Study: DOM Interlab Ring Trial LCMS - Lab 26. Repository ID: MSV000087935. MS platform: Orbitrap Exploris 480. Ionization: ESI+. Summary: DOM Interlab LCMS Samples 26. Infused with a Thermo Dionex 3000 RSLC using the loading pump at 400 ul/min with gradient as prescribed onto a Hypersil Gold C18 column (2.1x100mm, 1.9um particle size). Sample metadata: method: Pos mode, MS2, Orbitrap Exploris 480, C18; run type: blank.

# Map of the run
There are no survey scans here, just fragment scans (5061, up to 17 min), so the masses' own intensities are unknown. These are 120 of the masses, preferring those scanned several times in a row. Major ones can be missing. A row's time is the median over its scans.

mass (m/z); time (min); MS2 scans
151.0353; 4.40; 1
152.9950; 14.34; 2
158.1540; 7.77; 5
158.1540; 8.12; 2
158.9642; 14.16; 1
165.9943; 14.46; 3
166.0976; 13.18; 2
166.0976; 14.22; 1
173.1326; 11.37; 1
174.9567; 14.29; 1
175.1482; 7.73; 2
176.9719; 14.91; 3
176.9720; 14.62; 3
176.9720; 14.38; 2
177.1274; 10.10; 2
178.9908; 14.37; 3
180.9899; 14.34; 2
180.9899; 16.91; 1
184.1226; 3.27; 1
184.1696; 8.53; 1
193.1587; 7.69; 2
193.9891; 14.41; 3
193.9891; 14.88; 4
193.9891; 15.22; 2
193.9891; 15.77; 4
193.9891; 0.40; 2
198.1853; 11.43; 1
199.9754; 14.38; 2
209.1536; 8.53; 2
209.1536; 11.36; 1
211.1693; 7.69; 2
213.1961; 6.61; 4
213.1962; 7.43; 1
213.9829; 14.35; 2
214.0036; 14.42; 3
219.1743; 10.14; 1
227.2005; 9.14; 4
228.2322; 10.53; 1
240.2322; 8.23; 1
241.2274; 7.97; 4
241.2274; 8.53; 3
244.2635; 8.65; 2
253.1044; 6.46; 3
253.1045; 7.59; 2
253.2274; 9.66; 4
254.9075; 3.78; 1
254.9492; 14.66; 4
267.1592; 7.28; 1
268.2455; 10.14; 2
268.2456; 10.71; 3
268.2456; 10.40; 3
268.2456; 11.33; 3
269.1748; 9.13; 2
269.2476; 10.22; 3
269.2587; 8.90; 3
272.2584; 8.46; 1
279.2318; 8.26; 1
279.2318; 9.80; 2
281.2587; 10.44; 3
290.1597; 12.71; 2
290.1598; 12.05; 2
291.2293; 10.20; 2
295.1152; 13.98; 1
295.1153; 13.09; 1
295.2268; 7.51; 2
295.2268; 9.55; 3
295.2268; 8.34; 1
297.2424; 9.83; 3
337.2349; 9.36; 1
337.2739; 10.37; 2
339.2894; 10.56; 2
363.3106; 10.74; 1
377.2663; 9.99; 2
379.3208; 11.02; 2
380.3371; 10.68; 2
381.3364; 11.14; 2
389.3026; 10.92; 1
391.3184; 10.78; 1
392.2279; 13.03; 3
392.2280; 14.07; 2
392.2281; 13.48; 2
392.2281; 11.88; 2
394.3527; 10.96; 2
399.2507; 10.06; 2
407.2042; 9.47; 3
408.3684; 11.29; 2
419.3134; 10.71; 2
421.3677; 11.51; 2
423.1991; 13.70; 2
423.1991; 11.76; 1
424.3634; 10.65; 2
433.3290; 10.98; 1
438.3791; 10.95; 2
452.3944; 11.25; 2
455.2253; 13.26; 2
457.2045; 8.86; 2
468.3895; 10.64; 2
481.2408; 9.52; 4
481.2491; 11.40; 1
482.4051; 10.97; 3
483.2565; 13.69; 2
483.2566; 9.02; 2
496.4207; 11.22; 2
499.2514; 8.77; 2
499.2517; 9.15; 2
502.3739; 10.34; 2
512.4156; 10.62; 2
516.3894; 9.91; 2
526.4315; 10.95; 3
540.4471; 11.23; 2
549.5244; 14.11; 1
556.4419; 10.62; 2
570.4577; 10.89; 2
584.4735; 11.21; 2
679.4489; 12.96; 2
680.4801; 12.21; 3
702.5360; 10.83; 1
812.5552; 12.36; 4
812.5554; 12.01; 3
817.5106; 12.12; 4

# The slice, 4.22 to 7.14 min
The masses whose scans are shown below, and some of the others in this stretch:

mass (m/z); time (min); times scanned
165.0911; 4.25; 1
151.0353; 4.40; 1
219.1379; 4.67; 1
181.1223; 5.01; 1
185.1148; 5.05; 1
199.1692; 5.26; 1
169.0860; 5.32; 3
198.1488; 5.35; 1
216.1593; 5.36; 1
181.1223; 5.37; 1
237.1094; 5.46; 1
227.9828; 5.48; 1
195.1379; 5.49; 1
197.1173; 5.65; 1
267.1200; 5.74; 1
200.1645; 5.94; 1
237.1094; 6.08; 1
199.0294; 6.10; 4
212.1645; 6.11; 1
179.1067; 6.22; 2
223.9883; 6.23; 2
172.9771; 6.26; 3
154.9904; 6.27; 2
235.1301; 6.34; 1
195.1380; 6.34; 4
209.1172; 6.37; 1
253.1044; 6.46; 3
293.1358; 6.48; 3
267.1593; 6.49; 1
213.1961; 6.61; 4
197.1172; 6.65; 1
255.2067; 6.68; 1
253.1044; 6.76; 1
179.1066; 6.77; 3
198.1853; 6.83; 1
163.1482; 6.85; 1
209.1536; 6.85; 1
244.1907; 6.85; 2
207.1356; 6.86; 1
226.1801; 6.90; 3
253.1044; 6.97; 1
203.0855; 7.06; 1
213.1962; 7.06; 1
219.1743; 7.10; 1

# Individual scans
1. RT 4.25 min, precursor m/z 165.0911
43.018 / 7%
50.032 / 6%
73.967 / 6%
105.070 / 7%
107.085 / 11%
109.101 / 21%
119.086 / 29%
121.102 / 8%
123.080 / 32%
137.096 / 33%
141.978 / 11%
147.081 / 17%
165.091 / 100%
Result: The ion is C10H13O2+.
Fragment ions: 165.091: C10H13O2+ precursor; 147.081: C10H11O+ (H2O lost); 137.096: C9H13O+ (CO lost); 121.102: C9H13+ (CO2 lost); 119.086: C9H11+ (CH2O2 lost); 109.101: C8H13+ (C2O2 lost); 107.085: C8H11+ (C2H2O2 lost); 105.070: C8H9+ (C2H4O2 lost); 43.018: C2H3O+

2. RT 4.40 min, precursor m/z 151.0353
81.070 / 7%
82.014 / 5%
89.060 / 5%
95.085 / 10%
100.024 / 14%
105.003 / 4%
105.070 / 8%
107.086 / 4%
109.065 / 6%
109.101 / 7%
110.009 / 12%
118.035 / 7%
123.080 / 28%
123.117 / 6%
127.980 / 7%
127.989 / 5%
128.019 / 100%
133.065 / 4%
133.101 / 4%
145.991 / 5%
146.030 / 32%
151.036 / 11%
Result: No formula scored well. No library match.

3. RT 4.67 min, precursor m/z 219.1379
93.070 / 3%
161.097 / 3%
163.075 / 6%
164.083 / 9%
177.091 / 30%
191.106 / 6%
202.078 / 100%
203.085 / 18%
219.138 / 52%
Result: Tentative composition C14H19O2+. Another ion of the same compound would help confirm this. Some main peaks are unassigned, so the spectrum may be mixed.

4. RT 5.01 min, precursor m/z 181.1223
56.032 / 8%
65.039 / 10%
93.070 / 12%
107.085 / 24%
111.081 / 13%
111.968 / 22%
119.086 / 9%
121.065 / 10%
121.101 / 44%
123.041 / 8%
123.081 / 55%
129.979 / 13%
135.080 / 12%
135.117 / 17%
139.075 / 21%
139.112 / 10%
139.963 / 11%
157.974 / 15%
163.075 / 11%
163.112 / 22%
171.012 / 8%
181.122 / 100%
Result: The ion is C11H17O2+.
Structure candidates for C11H16O2 [M+H]+, most likely first: 30% Dihydroactinidiolide, CC1(C)CCCC2(C)OC(=O)C=C12; 13% 5-(but-3-en-1-yl)-3-propylfuran-2(5H)-one, C=CCCC1C=C(CCC)C(=O)O1; 4% 1-(1-methoxy-2-bicyclo[2.2.2]oct-5-enyl)ethanone, COC12C=CC(CC1)CC2C(C)=O; 53% other
Fragment ions: 181.122: C11H17O2+ precursor; 163.112: C11H15O+ (H2O lost); 139.112: C9H15O+ (C2H2O lost); 139.075: C8H11O2+ (C3H6 lost); 135.117: C10H15+ (CH2O2 lost); 135.080: C9H11O+ (C2H6O lost); 121.101: C9H13+ (C2H4O2 lost); 121.065: C8H9O+ (C3H8O lost); 119.086: C9H11+ (C2H6O2 lost); 111.081: C7H11O+ (C4H6O lost); 107.085: C8H11+ (C3H6O2 lost); 93.070: C7H9+ (C4H8O2 lost); 65.039: C5H5+

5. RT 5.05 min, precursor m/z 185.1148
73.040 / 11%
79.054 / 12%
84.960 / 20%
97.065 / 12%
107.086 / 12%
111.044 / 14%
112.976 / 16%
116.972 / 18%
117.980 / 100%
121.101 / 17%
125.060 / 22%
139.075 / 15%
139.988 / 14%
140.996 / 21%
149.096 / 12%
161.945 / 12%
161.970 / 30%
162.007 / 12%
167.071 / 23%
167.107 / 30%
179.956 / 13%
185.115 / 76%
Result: Low-mass fragments fit 139.075 C8H11O2+, 125.060 C7H9O2+, 111.044 C6H7O2+. No formula scored well. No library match.

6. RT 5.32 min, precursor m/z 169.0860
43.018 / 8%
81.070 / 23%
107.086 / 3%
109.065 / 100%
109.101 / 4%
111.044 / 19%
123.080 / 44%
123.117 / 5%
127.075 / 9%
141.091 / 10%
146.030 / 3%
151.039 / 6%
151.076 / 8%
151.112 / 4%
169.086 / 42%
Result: The ion is C9H13O3+.
Fragment ions: 169.086: C9H13O3+ precursor; 151.076: C9H11O2+ (H2O lost); 141.091: C8H13O2+ (CO lost); 127.075: C7H11O2+ (C2H2O lost); 111.044: C6H7O2+ (C3H6O lost); 109.065: C7H9O+ (C2H4O2 lost); 81.070: C6H9+ (C3H4O3 lost); 43.018: C2H3O+

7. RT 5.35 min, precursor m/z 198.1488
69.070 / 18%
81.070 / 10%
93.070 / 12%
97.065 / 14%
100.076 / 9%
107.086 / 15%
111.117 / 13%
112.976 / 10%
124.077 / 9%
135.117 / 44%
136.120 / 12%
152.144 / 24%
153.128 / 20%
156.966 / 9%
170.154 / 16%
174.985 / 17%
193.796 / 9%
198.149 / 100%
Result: The ion is C11H20NO2+.
Fragment ions: 198.149: C11H20NO2+ precursor; 170.154: C10H20NO+ (CO lost); 153.128: C10H17O+ (CH3NO lost); 152.144: C10H18N+ (CH2O2 lost); 135.117: C10H15+ (CH5NO2 lost); 124.077: C7H10NO+ (C4H10O lost); 111.117: C8H15+ (C3H5NO2 lost); 107.086: C8H11+ (C3H9NO2 lost); 100.076: C5H10NO+ (C6H10O lost); 97.065: C6H9O+; 93.070: C7H9+; 81.070: C6H9+; 69.070: C5H9+

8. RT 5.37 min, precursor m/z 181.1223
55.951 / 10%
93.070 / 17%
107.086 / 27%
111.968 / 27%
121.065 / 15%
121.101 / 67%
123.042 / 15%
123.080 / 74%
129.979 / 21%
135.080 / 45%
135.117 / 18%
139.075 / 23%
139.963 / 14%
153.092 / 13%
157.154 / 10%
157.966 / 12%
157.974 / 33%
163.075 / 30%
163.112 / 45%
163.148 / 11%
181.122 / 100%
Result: Likely formula C11H16O2 ([M+H]+, ion C11H17O2+).
Structure candidates for C11H16O2 [M+H]+, most likely first: 30% Dihydroactinidiolide, CC1(C)CCCC2(C)OC(=O)C=C12; 6% 1-ethyl-7,7-dimethylbicyclo[2.2.1]heptane-2,3-dione, CCC12CCC(C(=O)C1=O)C2(C)C; 64% other
Fragment ions: 181.122: C11H17O2+ precursor; 163.112: C11H15O+ (H2O lost); 153.092: C9H13O2+ (C2H4 lost); 139.075: C8H11O2+ (C3H6 lost); 135.117: C10H15+ (CH2O2 lost); 135.080: C9H11O+ (C2H6O lost); 121.101: C9H13+ (C2H4O2 lost); 121.065: C8H9O+ (C3H8O lost); 107.086: C8H11+ (C3H6O2 lost); 93.070: C7H9+ (C4H8O2 lost)

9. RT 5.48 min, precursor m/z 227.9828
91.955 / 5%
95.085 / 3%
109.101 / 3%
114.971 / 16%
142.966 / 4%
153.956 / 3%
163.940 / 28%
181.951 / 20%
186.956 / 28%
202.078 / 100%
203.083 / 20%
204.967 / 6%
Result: Reads as inorganic or metal-containing ion.

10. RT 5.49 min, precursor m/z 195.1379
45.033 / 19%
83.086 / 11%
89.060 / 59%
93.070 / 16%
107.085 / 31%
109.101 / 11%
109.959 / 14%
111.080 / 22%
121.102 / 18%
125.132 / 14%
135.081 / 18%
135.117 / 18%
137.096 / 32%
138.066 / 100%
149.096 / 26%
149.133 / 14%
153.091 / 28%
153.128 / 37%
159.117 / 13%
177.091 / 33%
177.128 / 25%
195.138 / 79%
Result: Likely formula C12H18O2 ([M+H]+, ion C12H19O2+).
Fragment ions: 195.138: C12H19O2+ precursor; 177.128: C12H17O+ (H2O lost); 159.117: C12H15+ (2 H2O lost); 153.128: C10H17O+ (C2H2O lost); 153.091: C9H13O2+ (C3H6 lost); 149.133: C11H17+ (CH2O2 lost); 149.096: C10H13O+ (C2H6O lost); 137.096: C9H13O+ (C3H6O lost); 135.117: C10H15+ (C2H4O2 lost); 135.081: C9H11O+ (C3H8O lost); 125.132: C9H17+ (C3H2O2 lost); 121.102: C9H13+ (C3H6O2 lost); 111.080: C7H11O+ (C5H8O lost); 109.101: C8H13+ (C4H6O2 lost); 107.085: C8H11+ (C4H8O2 lost); 93.070: C7H9+; 83.086: C6H11+; 45.033: C2H5O+

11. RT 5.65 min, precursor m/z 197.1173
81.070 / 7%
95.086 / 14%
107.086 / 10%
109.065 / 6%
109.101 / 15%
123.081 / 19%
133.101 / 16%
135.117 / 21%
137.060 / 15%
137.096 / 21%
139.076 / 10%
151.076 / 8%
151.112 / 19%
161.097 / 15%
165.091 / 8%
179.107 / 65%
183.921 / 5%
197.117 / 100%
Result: [M+H]+ of C11H16O3. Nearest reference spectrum Loliolide, CC1(C)CC(O)CC2(C)OC(=O)C=C12; the fit is partial, so an isomer is as likely.
Fragment ions: 197.117: C11H17O3+ precursor; 179.107: C11H15O2+ (H2O lost); 161.097: C11H13O+ (2 H2O lost); 151.112: C10H15O+ (CH2O2 lost); 151.076: C9H11O2+ (C2H6O lost); 137.096: C9H13O+ (C2H4O2 lost); 137.060: C8H9O2+ (C3H8O lost); 135.117: C10H15+ (CH2O3 lost); 133.101: C10H13+ (CH2O2 + H2O lost); 109.101: C8H13+ (C3H4O3 lost); 109.065: C7H9O+ (C4H8O2 lost); 107.086: C8H11+ (C3H6O3 lost); 95.086: C7H11+; 81.070: C6H9+

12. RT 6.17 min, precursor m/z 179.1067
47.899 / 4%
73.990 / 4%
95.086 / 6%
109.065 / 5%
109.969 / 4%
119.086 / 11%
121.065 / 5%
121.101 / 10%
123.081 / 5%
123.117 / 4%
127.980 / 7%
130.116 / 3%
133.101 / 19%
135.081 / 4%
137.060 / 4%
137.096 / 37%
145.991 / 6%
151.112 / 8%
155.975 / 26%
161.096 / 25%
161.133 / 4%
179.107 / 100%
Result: The ion is C11H15O2+.
Fragment ions: 179.107: C11H15O2+ precursor; 161.096: C11H13O+ (H2O lost); 151.112: C10H15O+ (CO lost); 137.096: C9H13O+ (C2H2O lost); 137.060: C8H9O2+ (C3H6 lost); 135.081: C9H11O+ (C2H4O lost); 133.101: C10H13+ (CH2O2 lost); 123.117: C9H15+ (C2O2 lost); 121.101: C9H13+ (C2H2O2 lost); 121.065: C8H9O+ (C3H6O lost); 119.086: C9H11+ (C2H4O2 lost); 109.065: C7H9O+ (C4H6O lost); 95.086: C7H11+ (C4H4O2 lost)

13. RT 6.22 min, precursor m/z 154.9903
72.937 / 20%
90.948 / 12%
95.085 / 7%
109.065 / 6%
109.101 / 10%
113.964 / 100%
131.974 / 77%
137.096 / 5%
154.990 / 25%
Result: Likely iron adduct ion: FeC4H7N2O+.

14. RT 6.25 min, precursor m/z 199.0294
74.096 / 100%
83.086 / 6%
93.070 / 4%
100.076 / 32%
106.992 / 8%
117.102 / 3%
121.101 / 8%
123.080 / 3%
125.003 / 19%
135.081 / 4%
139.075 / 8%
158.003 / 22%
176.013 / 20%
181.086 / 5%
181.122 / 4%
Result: No formula scored well. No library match.

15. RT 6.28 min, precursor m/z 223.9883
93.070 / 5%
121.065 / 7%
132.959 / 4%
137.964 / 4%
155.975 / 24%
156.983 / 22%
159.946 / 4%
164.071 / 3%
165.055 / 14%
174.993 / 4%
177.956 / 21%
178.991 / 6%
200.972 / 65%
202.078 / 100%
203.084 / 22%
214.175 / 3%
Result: Reads as metal adduct ion.

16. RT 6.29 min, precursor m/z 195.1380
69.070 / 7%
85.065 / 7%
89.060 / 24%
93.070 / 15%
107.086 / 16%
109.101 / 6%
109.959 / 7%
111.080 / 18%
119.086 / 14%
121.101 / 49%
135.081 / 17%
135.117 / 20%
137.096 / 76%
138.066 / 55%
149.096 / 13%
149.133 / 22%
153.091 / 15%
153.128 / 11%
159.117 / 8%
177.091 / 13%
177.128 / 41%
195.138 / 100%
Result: Likely formula C12H18O2 ([M+H]+, ion C12H19O2+).
Fragment ions: 195.138: C12H19O2+ precursor; 177.128: C12H17O+ (H2O lost); 159.117: C12H15+ (2 H2O lost); 153.128: C10H17O+ (C2H2O lost); 153.091: C9H13O2+ (C3H6 lost); 149.133: C11H17+ (CH2O2 lost); 149.096: C10H13O+ (C2H6O lost); 137.096: C9H13O+ (C3H6O lost); 135.117: C10H15+ (C2H4O2 lost); 135.081: C9H11O+ (C3H8O lost); 121.101: C9H13+ (C3H6O2 lost); 119.086: C9H11+ (C3H8O2 lost); 111.080: C7H11O+ (C5H8O lost); 109.101: C8H13+ (C4H6O2 lost); 107.086: C8H11+ (C4H8O2 lost); 93.070: C7H9+; 85.065: C5H9O+; 69.070: C5H9+

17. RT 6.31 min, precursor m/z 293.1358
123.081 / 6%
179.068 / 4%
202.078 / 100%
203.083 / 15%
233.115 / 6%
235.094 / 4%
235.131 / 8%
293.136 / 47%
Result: The ion is C14H22NaO5+. Another ion of the same compound would help confirm this. Some main peaks are unassigned, so the spectrum may be mixed.

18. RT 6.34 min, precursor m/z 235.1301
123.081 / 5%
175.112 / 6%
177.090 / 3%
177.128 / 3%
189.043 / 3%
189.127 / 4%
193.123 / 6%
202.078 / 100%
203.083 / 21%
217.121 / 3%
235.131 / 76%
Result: The ion is C12H20NaO3+. Another ion of the same compound would help confirm this. Some main peaks are unassigned, so the spectrum may be mixed.

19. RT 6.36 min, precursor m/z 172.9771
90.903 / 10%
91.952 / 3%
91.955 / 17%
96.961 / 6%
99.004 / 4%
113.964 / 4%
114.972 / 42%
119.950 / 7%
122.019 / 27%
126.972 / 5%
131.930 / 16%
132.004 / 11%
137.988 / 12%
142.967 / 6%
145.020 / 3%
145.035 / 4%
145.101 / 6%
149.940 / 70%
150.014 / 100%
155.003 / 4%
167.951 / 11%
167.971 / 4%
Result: Reads as inorganic or metal-containing ion.

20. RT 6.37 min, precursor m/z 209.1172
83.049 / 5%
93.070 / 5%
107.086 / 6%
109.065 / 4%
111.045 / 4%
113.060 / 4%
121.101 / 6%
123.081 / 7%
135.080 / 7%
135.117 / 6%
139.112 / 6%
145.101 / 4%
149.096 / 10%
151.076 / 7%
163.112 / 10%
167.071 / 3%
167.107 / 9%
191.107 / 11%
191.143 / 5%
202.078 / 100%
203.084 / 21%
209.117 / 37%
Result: The ion is C12H17O3+. Some main peaks are unassigned, so the spectrum may be mixed.

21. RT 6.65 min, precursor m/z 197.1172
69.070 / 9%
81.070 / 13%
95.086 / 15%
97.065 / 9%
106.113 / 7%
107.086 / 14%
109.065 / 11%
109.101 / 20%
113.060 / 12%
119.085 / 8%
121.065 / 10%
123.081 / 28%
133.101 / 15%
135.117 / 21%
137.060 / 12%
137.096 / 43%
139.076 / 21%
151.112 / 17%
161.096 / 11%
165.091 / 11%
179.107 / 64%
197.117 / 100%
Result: Tentatively Loliolide, CC1(C)CC(O)CC2(C)OC(=O)C=C12 or a related isomer (C11H16O3, [M+H]+).
Structure candidates for C11H16O3 [M+H]+, most likely first: 39% Loliolide, CC1(C)CC(O)CC2(C)OC(=O)C=C12; 61% other
Fragment ions: 197.117: C11H17O3+ precursor; 179.107: C11H15O2+ (H2O lost); 165.091: C10H13O2+ (CH4O lost); 161.096: C11H13O+ (2 H2O lost); 151.112: C10H15O+ (CH2O2 lost); 139.076: C8H11O2+ (C3H6O lost); 137.096: C9H13O+ (C2H4O2 lost); 137.060: C8H9O2+ (C3H8O lost); 135.117: C10H15+ (CH2O3 lost); 133.101: C10H13+ (CH2O2 + H2O lost); 121.065: C8H9O+ (C3H8O2 lost); 119.085: C9H11+ (C2H6O3 lost); 113.060: C6H9O2+ (C5H8O lost); 109.101: C8H13+ (C3H4O3 lost); 109.065: C7H9O+ (C4H8O2 lost); 107.086: C8H11+ (C3H6O3 lost); 97.065: C6H9O+; 95.086: C7H11+; 81.070: C6H9+; 69.070: C5H9+

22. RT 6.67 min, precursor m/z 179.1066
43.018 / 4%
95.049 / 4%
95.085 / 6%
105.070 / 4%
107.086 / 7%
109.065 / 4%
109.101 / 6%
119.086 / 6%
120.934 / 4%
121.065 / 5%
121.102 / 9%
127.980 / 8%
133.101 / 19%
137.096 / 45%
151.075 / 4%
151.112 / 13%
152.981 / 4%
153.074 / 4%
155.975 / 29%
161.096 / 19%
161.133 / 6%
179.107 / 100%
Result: The ion is C11H15O2+.
Fragment ions: 179.107: C11H15O2+ precursor; 161.096: C11H13O+ (H2O lost); 151.112: C10H15O+ (CO lost); 151.075: C9H11O2+ (C2H4 lost); 137.096: C9H13O+ (C2H2O lost); 133.101: C10H13+ (CH2O2 lost); 121.102: C9H13+ (C2H2O2 lost); 121.065: C8H9O+ (C3H6O lost); 119.086: C9H11+ (C2H4O2 lost); 109.101: C8H13+ (C3H2O2 lost); 109.065: C7H9O+ (C4H6O lost); 107.086: C8H11+ (C3H4O2 lost); 105.070: C8H9+ (C3H6O2 lost); 95.085: C7H11+ (C4H4O2 lost); 95.049: C6H7O+ (C5H8O lost); 43.018: C2H3O+

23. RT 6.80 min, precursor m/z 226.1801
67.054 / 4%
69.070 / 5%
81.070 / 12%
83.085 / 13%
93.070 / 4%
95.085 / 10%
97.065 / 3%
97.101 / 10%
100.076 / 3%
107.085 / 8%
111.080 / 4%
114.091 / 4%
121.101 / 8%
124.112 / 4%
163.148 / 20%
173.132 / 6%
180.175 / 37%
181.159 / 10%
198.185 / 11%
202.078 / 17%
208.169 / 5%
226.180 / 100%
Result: The ion is C13H24NO2+.
Fragment ions: 226.180: C13H24NO2+ precursor; 208.169: C13H22NO+ (H2O lost); 198.185: C12H24NO+ (CO lost); 181.159: C12H21O+ (CH3NO lost); 180.175: C12H22N+ (CH2O2 lost); 173.132: C13H17+ (2 H2O + NH3 lost); 163.148: C12H19+ (CH5NO2 lost); 124.112: C8H14N+; 121.101: C9H13+; 114.091: C6H12NO+; 111.080: C7H11O+; 107.085: C8H11+; 100.076: C5H10NO+; 97.101: C7H13+; 97.065: C6H9O+; 95.085: C7H11+; 93.070: C7H9+; 83.085: C6H11+; 81.070: C6H9+; 69.070: C5H9+; 67.054: C5H7+

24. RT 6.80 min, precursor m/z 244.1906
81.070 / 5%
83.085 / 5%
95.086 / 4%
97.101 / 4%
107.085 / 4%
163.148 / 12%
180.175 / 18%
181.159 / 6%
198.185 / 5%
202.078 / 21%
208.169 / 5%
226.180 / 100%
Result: Likely formula C13H25NO3 ([M+H]+, ion C13H26NO3+). Class: Fatty Acyls.
Structure candidates for C13H25NO3 [M+H]+, most likely first: 21% 13-amino-13-oxotridecanoic acid, NC(=O)CCCCCCCCCCCC(=O)O (in silico); 79% other
Fragment ions: 226.180: C13H24NO2+ (H2O lost); 208.169: C13H22NO+ (2 H2O lost); 198.185: C12H24NO+ (CH2O2 lost); 181.159: C12H21O+ (CH5NO2 lost); 180.175: C12H22N+ (CH2O2 + H2O lost); 163.148: C12H19+; 107.085: C8H11+; 83.085: C6H11+; 81.070: C6H9+

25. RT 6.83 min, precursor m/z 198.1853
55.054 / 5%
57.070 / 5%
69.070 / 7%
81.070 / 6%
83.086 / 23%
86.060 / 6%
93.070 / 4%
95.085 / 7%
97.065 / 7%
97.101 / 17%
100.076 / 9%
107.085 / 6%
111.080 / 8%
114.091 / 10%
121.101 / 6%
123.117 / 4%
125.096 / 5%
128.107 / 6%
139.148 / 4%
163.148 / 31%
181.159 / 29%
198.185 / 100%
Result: The ion is C12H24NO+.
Fragment ions: 198.185: C12H24NO+ precursor; 181.159: C12H21O+ (NH3 lost); 163.148: C12H19+ (H2O + NH3 lost); 139.148: C10H19+ (C2H5NO lost); 128.107: C7H14NO+ (C5H10 lost); 125.096: C8H13O+ (C4H11N lost); 123.117: C9H15+ (C3H9NO lost); 121.101: C9H13+; 114.091: C6H12NO+ (C6H12 lost); 111.080: C7H11O+ (C5H13N lost); 107.085: C8H11+; 100.076: C5H10NO+ (C7H14 lost); 97.101: C7H13+; 97.065: C6H9O+; 95.085: C7H11+; 93.070: C7H9+; 86.060: C4H8NO+; 83.086: C6H11+; 81.070: C6H9+; 69.070: C5H9+; 57.070: C4H9+; 55.054: C4H7+

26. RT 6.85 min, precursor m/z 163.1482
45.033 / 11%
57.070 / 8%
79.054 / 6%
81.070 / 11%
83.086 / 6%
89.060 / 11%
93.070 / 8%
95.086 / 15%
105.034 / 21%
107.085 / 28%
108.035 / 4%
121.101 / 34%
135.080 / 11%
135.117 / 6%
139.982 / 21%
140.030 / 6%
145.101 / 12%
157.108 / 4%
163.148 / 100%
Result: The ion is C12H19+.
Fragment ions: 163.148: C12H19+ precursor; 135.117: C10H15+ (C2H4 lost); 121.101: C9H13+ (C3H6 lost); 107.085: C8H11+ (C4H8 lost); 95.086: C7H11+ (C5H8 lost); 93.070: C7H9+ (C5H10 lost); 83.086: C6H11+ (C6H8 lost); 81.070: C6H9+ (C6H10 lost); 79.054: C6H7+ (C6H12 lost); 57.070: C4H9+

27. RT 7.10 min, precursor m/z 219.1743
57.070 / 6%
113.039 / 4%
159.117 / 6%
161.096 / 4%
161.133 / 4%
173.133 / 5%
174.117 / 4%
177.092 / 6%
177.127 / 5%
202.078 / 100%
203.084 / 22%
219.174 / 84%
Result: Likely formula C15H22O ([M+H]+, ion C15H23O+).

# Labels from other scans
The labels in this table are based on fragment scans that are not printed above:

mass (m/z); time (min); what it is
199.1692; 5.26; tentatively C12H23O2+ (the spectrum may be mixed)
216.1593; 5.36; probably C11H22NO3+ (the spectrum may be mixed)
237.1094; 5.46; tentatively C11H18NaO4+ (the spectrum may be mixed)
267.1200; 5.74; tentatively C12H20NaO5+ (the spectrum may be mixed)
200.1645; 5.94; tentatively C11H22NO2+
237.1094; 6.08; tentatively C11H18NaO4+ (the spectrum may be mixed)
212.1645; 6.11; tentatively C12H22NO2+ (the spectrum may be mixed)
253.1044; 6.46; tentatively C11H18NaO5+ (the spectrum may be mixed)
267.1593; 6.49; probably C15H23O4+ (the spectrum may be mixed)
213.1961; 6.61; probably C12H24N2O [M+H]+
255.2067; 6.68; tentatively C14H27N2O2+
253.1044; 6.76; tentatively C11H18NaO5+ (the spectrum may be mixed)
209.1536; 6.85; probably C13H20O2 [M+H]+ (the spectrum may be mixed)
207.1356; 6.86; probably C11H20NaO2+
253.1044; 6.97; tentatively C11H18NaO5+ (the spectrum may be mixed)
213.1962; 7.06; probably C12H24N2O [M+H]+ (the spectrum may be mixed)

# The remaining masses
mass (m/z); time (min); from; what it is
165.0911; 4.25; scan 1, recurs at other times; C10H13O2+ (perhaps background, or a peak's tail)
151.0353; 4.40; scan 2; unlabelled
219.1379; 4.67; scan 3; tentatively C14H19O2+ (the spectrum may be mixed)
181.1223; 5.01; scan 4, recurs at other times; C11H17O2+ (perhaps background, or a peak's tail)
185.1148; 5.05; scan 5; unlabelled
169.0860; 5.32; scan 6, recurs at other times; C9H13O3+ (perhaps background, or a peak's tail)
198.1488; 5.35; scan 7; C11H20NO2+
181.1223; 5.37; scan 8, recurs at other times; probably C11H16O2 [M+H]+ (perhaps background, or a peak's tail)
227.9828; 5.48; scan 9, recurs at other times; probably an inorganic or metal-containing ion (perhaps background, or a peak's tail)
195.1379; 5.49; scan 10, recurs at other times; probably C12H18O2 [M+H]+ (perhaps background, or a peak's tail)
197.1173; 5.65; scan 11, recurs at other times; tentatively Loliolide or an isomer, C11H16O3 [M+H]+ (perhaps background, or a peak's tail)
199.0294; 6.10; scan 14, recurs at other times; unlabelled (perhaps background, or a peak's tail)
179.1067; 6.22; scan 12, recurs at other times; C11H15O2+ (perhaps background, or a peak's tail)
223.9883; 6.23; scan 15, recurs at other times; probably a metal adduct ion (perhaps background, or a peak's tail)
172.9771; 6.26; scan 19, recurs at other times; probably an inorganic or metal-containing ion (perhaps background, or a peak's tail)
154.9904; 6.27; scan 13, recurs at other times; probably an iron adduct ion (perhaps background, or a peak's tail)
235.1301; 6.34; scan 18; probably C12H20NaO3+ (the spectrum may be mixed)
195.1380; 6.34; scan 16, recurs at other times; probably C12H18O2 [M+H]+ (perhaps background, or a peak's tail)
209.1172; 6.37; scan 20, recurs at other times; probably C12H17O3+ (the spectrum may be mixed) (perhaps background, or a peak's tail)
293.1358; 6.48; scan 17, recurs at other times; probably C14H22NaO5+ (the spectrum may be mixed) (perhaps background, or a peak's tail)
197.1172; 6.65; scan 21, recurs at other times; tentatively Loliolide or an isomer, C11H16O3 [M+H]+ (perhaps background, or a peak's tail)
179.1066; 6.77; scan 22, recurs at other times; C11H15O2+ (perhaps background, or a peak's tail)
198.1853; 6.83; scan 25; C12H24NO+
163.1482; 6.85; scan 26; C12H19+
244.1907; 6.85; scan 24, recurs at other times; probably C13H25NO3 [M+H]+ (perhaps background, or a peak's tail)
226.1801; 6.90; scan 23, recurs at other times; C13H24NO2+ (perhaps background, or a peak's tail)
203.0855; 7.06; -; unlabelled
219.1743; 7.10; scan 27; probably C15H22O [M+H]+